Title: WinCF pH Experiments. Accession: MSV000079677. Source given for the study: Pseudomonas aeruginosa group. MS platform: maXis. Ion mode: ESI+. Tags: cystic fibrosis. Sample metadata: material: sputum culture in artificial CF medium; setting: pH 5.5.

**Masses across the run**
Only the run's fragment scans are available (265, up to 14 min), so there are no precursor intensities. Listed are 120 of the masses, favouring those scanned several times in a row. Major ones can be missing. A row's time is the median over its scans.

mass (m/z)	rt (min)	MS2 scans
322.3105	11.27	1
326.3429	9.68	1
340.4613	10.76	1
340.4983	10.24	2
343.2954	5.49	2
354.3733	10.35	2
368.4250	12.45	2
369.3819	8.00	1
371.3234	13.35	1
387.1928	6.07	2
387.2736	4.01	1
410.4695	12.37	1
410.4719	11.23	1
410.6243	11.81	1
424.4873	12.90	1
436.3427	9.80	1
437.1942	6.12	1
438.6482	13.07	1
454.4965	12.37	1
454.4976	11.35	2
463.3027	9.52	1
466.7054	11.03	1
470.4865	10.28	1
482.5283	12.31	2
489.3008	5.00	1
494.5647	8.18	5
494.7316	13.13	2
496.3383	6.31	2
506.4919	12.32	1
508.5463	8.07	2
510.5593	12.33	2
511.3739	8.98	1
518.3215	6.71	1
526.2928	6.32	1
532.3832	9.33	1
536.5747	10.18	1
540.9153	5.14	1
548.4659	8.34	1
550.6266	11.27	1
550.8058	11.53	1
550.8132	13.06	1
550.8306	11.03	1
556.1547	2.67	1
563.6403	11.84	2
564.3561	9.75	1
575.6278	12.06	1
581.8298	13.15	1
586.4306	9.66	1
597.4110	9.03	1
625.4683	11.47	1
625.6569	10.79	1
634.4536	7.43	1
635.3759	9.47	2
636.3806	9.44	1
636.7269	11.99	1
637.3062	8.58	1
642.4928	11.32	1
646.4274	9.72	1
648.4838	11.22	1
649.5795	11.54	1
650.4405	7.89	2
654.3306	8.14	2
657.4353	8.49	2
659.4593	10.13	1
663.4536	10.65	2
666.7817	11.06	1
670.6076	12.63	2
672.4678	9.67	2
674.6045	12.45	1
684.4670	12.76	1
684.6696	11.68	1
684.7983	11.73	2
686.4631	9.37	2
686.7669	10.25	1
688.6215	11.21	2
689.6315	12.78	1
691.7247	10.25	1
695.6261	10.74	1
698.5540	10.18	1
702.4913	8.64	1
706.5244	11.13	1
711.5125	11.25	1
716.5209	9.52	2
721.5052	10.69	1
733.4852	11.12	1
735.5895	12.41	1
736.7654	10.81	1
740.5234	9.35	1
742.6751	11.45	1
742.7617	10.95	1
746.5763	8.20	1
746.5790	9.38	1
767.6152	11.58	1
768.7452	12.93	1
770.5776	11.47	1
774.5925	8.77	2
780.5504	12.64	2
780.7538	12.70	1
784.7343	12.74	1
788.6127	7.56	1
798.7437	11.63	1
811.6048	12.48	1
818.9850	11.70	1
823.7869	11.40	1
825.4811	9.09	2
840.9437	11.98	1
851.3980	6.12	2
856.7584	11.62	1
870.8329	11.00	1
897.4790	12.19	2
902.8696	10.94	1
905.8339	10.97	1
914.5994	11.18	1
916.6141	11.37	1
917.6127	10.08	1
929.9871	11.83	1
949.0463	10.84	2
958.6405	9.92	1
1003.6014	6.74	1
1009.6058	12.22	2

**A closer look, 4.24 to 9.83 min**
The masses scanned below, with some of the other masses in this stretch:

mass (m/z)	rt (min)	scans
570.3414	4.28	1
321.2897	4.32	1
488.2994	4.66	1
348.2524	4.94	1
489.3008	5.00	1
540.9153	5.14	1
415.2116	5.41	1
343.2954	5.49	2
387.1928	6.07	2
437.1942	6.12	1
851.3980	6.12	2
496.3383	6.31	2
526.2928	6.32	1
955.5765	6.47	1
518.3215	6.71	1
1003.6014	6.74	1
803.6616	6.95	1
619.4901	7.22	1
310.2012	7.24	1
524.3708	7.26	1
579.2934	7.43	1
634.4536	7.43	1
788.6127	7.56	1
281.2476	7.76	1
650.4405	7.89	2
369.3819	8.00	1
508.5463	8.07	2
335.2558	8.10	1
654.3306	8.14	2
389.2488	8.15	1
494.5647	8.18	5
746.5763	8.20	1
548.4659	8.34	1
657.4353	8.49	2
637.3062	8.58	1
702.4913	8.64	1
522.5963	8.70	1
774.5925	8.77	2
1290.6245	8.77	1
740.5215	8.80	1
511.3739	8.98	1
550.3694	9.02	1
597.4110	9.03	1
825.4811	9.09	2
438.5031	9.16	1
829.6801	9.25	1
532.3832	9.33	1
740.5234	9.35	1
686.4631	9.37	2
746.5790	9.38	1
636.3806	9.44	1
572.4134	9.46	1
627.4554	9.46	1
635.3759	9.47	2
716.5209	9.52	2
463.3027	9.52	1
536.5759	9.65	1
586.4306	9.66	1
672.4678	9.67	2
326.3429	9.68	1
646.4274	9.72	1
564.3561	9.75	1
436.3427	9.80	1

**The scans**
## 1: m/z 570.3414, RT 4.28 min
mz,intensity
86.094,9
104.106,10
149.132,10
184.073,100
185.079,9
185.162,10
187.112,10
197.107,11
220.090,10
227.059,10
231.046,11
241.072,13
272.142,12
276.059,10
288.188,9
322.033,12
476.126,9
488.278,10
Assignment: Low-mass fragments fit 149.132 C11H17+, 104.106 C5H14NO+.

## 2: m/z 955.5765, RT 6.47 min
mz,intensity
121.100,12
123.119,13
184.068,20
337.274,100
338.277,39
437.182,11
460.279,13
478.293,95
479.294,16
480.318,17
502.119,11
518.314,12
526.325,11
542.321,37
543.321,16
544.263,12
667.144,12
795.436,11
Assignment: Best ion formula, uncertain: C46H89N2O14P2+. A better scan would help confirm this.
Assigned peaks:
480.318: C23H46NO9+
337.274: C21H37O3+
121.100: C9H13+

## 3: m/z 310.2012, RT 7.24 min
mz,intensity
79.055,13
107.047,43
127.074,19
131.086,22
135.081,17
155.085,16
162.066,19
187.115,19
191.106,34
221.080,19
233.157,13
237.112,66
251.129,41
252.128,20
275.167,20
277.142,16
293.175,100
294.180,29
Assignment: Ion formula C17H28NO4+; adduct and structure open.

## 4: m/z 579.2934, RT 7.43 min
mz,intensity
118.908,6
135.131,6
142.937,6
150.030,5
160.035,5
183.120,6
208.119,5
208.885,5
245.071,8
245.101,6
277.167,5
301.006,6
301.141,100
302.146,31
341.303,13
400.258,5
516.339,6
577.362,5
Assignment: Best ion formula, uncertain: C32H44NaO8+. A better scan would help confirm this.
Assigned peaks:
245.101: C11H17O6+

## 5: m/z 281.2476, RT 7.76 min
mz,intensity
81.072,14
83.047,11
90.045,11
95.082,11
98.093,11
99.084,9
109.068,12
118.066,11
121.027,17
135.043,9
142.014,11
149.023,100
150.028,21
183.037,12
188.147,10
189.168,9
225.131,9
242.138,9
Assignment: Best ion formula, uncertain: C18H33O2+. Much of the strong signal is not assigned to this ion.

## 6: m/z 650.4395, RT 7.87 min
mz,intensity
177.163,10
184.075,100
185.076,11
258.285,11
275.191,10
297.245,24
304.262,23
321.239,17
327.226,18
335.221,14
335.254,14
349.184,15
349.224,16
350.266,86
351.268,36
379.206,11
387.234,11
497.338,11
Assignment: Likely the lipid PC 25:1;O (C33H64NO9P, [M+H]+).
Assigned peaks:
335.221: C20H31O4+
304.262: C20H34NO+
297.245: C21H31N+•
184.075: C12H10NO+
177.163: C13H21+

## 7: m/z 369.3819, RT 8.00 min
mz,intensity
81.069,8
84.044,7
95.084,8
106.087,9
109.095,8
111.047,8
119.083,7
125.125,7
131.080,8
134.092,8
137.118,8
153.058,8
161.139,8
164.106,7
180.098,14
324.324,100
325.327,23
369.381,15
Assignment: Best ion formula, uncertain: C23H49N2O+. A better scan would help confirm this.
Candidates for C23H48N2O [M+H]+, with the chance of each:
Stearamidopropyl dimethylamine, CCCCCCCCCCCCCCCCCC(=O)NCCCN(C)C 0.25
N-[3-(dimethylamino)propyl]-16-methylheptadecanamide, CC(C)CCCCCCCCCCCCCCC(=O)NCCCN(C)C 0.09
N-[1-(dimethylamino)propan-2-yl]octadecanamide, CCCCCCCCCCCCCCCCCC(=O)NC(C)CN(C)C 0.06
none of these 0.60
Assigned peaks:
369.381: precursor
324.324: C21H42NO+ (loss of C2H7N)
84.044: C4H6NO+
81.069: C6H9+

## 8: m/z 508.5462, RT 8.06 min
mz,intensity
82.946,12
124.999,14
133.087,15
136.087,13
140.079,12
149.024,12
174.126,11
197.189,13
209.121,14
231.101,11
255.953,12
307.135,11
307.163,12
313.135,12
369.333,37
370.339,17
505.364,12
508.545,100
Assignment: Best ion formula, uncertain: C34H70NO+. A better scan would help confirm this. Much of the strong signal is not assigned to this ion.

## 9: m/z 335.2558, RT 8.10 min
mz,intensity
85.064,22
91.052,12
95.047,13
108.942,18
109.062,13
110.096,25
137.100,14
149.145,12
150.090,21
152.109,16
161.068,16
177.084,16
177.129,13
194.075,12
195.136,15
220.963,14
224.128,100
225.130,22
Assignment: Best ion formula, uncertain: C21H35O3+. A better scan would help confirm this. Much of the strong signal is not assigned to this ion.

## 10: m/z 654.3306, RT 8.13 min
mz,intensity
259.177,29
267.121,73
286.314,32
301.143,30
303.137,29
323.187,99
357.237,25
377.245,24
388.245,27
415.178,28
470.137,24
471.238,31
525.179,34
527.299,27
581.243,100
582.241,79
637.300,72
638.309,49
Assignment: Best ion formula, uncertain: C33H54NO8P2+. The call may need more than this one scan.
Assigned peaks:
638.309: C33H52O8P2+•
582.241: C28H42NO8P2+ (loss of C5H12)
581.243: C29H43O8P2+ (loss of C4H11N)
525.179: C25H35O8P2+ (loss of C8H19N)
415.178: C20H33O5P2+
323.187: C18H27O5+
301.143: C18H21O4+
267.121: C14H19O5+

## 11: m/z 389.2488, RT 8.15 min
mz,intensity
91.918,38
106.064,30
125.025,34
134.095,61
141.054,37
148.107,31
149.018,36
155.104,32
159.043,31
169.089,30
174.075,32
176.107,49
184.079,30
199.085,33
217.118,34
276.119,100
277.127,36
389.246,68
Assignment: Low-mass fragments fit 148.107 C5H14N3O2+, 106.064 C7H8N+.

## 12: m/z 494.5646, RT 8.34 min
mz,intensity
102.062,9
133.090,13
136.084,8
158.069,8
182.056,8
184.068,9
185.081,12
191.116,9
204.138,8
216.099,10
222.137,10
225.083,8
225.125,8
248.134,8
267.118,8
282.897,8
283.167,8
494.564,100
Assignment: Best ion formula, uncertain: C34H72N+. A better scan would help confirm this.

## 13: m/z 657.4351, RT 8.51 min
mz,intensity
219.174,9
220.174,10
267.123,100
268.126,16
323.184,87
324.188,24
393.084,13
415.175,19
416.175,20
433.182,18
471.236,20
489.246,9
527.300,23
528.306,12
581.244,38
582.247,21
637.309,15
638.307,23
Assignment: Likely formula C39H60O8 ([M+H]+, ion C39H61O8+).
Candidates for C39H60O8 [M+H]+, with the chance of each:
CC(C)(C)c1cc(CCC(=O)OCC(CO)(CO)COC(=O)CCc2cc(C(C)(C)C)c(O)c(C(C)(C)C)c2)cc(C(C)(C)C)c1O 0.16
none of these 0.84
Assigned peaks:
528.306: C31H44O7+•
527.300: C31H43O7+ (loss of C8H18O)
489.246: C27H37O8+ (loss of C12H24)
471.236: C27H35O7+ (loss of C12H26O)
433.182: C23H29O8+
415.175: C23H27O7+
323.184: C18H27O5+
267.123: C14H19O5+
219.174: C15H23O+

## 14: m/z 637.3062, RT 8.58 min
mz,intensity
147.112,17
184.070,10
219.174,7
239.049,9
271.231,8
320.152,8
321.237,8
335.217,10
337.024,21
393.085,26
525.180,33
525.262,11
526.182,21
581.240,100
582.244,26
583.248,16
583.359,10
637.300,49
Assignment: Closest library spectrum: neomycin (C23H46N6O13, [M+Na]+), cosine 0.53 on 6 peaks; too weak to name it. Low-mass fragments fit 147.112 C6H15N2O2+.

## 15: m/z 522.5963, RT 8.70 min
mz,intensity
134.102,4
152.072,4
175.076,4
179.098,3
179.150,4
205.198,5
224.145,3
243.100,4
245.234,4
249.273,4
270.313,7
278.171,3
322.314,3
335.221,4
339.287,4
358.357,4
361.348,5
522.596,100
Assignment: Best ion formula, uncertain: C36H76N+.

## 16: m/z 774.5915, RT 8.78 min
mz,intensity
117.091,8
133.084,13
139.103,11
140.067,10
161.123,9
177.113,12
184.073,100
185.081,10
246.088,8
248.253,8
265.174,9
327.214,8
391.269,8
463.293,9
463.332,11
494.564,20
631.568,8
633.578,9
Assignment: No annotation.

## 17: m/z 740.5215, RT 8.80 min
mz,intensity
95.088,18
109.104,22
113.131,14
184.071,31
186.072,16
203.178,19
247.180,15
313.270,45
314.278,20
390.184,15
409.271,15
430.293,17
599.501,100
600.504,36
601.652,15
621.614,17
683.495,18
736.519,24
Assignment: Ion formula C41H75NO8P+; adduct and structure open. A better scan would help confirm this.

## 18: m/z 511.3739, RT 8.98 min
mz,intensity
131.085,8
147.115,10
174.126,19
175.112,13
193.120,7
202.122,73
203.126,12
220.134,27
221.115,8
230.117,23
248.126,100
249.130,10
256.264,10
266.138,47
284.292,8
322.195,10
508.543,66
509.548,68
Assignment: Low-mass fragments fit 131.085 C10H11+.

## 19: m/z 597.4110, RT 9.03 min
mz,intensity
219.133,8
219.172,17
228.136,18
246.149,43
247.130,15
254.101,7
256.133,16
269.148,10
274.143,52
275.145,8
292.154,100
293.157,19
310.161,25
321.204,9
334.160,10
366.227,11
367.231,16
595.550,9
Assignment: No confident match or formula.

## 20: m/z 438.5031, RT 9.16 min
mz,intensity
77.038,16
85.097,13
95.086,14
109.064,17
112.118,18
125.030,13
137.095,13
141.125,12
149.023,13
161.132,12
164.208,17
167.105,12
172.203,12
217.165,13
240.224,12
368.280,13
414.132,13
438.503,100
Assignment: Best ion formula, uncertain: C30H64N+. A better scan would help confirm this. Much of the strong signal is not assigned to this ion.

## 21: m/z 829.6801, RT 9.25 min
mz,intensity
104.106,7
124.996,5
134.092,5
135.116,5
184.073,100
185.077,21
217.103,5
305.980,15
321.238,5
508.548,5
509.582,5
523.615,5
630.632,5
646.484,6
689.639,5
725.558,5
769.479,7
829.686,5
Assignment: Best ion formula, uncertain: C47H94N2O7P+.
Assigned peaks:
829.686: precursor
184.073: C5H15NO4P+
135.116: C10H15+

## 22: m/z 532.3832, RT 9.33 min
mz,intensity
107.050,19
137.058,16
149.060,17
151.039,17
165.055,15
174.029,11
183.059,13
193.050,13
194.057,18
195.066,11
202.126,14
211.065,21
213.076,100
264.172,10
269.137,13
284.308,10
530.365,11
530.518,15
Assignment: Low-mass fragments fit 107.050 C7H7O+.

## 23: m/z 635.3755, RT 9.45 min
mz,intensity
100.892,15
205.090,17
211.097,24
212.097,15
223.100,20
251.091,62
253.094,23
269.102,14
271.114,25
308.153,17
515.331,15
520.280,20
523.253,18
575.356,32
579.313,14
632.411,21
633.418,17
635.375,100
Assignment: Best ion formula, uncertain: C33H56NaO10+. A better scan would help confirm this.
Assigned peaks:
635.375: precursor
579.313: C29H48NaO10+ (loss of C4H8)
575.356: C31H52NaO8+ (loss of C2H4O2)
523.253: C25H40NaO10+ (loss of C8H16)
515.331: C29H48NaO6+ (loss of C4H8O4)
271.114: C11H20NaO6+
269.102: C13H17O6+
251.091: C13H15O5+
211.097: C11H15O4+

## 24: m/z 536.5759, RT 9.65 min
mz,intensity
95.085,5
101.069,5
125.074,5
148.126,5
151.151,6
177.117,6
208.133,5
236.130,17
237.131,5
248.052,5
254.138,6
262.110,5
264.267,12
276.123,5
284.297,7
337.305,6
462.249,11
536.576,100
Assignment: Best ion formula, uncertain: C36H74NO+. A better scan would help confirm this.

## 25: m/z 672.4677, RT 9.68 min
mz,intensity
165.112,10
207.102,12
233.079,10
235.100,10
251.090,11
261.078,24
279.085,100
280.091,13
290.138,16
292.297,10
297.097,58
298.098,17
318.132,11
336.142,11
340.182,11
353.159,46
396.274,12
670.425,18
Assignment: Best ion formula, uncertain: C36H66NO10+.
Assigned peaks:
396.274: C22H38NO5+
353.159: C18H25O7+
340.182: C25H24O+•
318.132: C17H20NO5+
297.097: C14H17O7+
290.138: C16H20NO4+
279.085: C14H15O6+
261.078: C17H11NO2+•
251.090: C13H15O5+
233.079: C13H13O4+
207.102: C12H15O3+
165.112: C7H17O4+

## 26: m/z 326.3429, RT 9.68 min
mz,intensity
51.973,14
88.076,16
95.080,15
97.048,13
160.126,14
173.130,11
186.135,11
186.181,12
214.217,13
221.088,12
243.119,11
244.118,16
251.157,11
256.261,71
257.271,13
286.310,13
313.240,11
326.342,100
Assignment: Ion formula C21H44NO+; adduct and structure open. A better scan would help confirm this.

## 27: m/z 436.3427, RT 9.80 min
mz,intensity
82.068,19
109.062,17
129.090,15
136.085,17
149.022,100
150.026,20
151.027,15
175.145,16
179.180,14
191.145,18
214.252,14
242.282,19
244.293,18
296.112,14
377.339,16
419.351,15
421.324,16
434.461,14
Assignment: Best ion formula, uncertain: C26H46NO4+. Much of the strong signal is not assigned to this ion.

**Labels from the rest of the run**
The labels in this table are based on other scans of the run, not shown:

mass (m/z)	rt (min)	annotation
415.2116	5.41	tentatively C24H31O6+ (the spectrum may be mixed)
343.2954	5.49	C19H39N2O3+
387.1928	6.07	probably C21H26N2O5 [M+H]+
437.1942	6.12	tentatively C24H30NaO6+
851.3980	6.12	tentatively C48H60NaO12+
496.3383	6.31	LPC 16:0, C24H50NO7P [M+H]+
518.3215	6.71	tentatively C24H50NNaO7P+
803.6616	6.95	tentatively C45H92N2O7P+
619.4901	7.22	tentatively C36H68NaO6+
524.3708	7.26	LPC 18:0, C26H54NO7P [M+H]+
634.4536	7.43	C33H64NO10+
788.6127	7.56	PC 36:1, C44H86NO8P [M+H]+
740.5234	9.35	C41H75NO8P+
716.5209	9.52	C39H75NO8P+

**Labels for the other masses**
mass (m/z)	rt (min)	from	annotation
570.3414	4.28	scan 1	not assigned
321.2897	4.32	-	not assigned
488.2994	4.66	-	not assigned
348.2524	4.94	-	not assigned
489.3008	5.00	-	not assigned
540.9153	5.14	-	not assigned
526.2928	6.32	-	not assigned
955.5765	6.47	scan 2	tentatively C46H89N2O14P2+
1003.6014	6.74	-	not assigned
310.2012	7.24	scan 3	probably C17H28NO4+
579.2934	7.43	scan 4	tentatively C32H44NaO8+
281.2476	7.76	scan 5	tentatively C18H33O2+ (the spectrum may be mixed)
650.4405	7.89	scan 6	likely PC 25:1;O, C33H64NO9P [M+H]+
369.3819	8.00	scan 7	tentatively C23H49N2O+
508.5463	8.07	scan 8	tentatively C34H70NO+ (the spectrum may be mixed)
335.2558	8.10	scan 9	tentatively C21H35O3+ (the spectrum may be mixed)
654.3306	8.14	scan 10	tentatively C33H54NO8P2+
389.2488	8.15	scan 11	not assigned
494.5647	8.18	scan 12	tentatively C34H72N+
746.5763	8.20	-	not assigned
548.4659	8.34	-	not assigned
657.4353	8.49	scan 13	probably C39H60O8 [M+H]+
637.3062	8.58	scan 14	not assigned
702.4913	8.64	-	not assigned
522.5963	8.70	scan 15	tentatively C36H76N+
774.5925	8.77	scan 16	not assigned
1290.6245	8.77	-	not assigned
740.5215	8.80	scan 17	probably C41H75NO8P+
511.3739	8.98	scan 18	not assigned
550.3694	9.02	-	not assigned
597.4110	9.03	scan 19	not assigned
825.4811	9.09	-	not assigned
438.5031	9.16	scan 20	tentatively C30H64N+ (the spectrum may be mixed)
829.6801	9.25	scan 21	tentatively C47H94N2O7P+
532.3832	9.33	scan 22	not assigned
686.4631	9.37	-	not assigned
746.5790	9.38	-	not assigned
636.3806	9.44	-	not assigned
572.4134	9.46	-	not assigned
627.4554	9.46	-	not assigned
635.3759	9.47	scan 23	tentatively C33H56NaO10+
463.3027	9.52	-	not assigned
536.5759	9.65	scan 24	tentatively C36H74NO+
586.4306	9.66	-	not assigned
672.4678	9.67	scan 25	tentatively C36H66NO10+
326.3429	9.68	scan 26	probably C21H44NO+
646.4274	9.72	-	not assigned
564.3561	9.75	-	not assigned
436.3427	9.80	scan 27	tentatively C26H46NO4+ (the spectrum may be mixed)